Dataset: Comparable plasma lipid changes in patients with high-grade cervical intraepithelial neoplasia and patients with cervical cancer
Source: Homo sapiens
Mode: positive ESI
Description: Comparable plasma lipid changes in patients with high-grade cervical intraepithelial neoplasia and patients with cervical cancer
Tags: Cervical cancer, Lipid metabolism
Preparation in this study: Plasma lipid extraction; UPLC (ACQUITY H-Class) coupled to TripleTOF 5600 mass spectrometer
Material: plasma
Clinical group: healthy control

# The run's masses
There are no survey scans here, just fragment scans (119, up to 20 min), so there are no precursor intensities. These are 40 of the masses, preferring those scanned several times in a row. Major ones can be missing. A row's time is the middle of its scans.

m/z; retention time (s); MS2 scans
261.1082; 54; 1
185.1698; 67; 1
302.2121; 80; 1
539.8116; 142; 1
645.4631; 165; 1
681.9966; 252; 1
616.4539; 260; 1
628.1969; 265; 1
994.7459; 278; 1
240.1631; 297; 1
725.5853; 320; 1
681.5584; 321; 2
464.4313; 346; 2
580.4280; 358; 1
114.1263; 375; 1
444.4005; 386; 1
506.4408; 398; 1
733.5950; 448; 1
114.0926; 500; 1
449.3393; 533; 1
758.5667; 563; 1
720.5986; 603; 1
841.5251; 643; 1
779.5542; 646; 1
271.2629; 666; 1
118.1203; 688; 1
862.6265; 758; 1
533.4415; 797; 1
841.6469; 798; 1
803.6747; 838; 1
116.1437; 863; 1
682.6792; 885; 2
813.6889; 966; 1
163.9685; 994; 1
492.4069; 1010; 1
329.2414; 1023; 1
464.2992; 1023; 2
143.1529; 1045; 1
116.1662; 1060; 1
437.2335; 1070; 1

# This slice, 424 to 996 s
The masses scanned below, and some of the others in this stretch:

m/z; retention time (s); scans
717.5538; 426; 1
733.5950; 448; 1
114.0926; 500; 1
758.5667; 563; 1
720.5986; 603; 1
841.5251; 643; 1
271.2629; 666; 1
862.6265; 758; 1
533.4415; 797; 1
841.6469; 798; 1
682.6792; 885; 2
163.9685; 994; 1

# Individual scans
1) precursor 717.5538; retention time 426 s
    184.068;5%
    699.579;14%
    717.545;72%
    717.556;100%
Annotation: Tentative composition C39H78N2O7P+. A better scan would help confirm this.

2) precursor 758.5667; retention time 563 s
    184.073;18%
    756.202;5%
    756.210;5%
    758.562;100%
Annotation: Likely formula C42H80NO8P ([M+H]+, ion C42H81NO8P+).

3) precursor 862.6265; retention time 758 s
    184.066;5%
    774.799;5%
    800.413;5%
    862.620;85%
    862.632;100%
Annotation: Tentative composition C50H89NO8P+.

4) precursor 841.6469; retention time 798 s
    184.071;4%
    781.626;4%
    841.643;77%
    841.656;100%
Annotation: Tentative composition C47H90N2O8P+. Confidence 0.81.
Peaks: 781.626: C45H86N2O6P+ (C2H4O2 lost); 841.643: precursor

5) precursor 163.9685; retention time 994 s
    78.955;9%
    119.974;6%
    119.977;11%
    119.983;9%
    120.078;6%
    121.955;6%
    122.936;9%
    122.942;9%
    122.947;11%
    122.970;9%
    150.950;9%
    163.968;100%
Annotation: Likely inorganic or metal-containing ion. Confidence 0.65.

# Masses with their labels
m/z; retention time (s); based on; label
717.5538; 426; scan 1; tentatively C39H78N2O7P+
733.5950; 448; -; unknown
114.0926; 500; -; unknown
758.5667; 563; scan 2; probably C42H80NO8P [M+H]+
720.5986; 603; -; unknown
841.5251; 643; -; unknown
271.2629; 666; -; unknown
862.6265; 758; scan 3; tentatively C50H89NO8P+
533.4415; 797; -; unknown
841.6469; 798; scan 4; tentatively C47H90N2O8P+
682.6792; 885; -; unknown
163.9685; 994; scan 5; probably an inorganic or metal-containing ion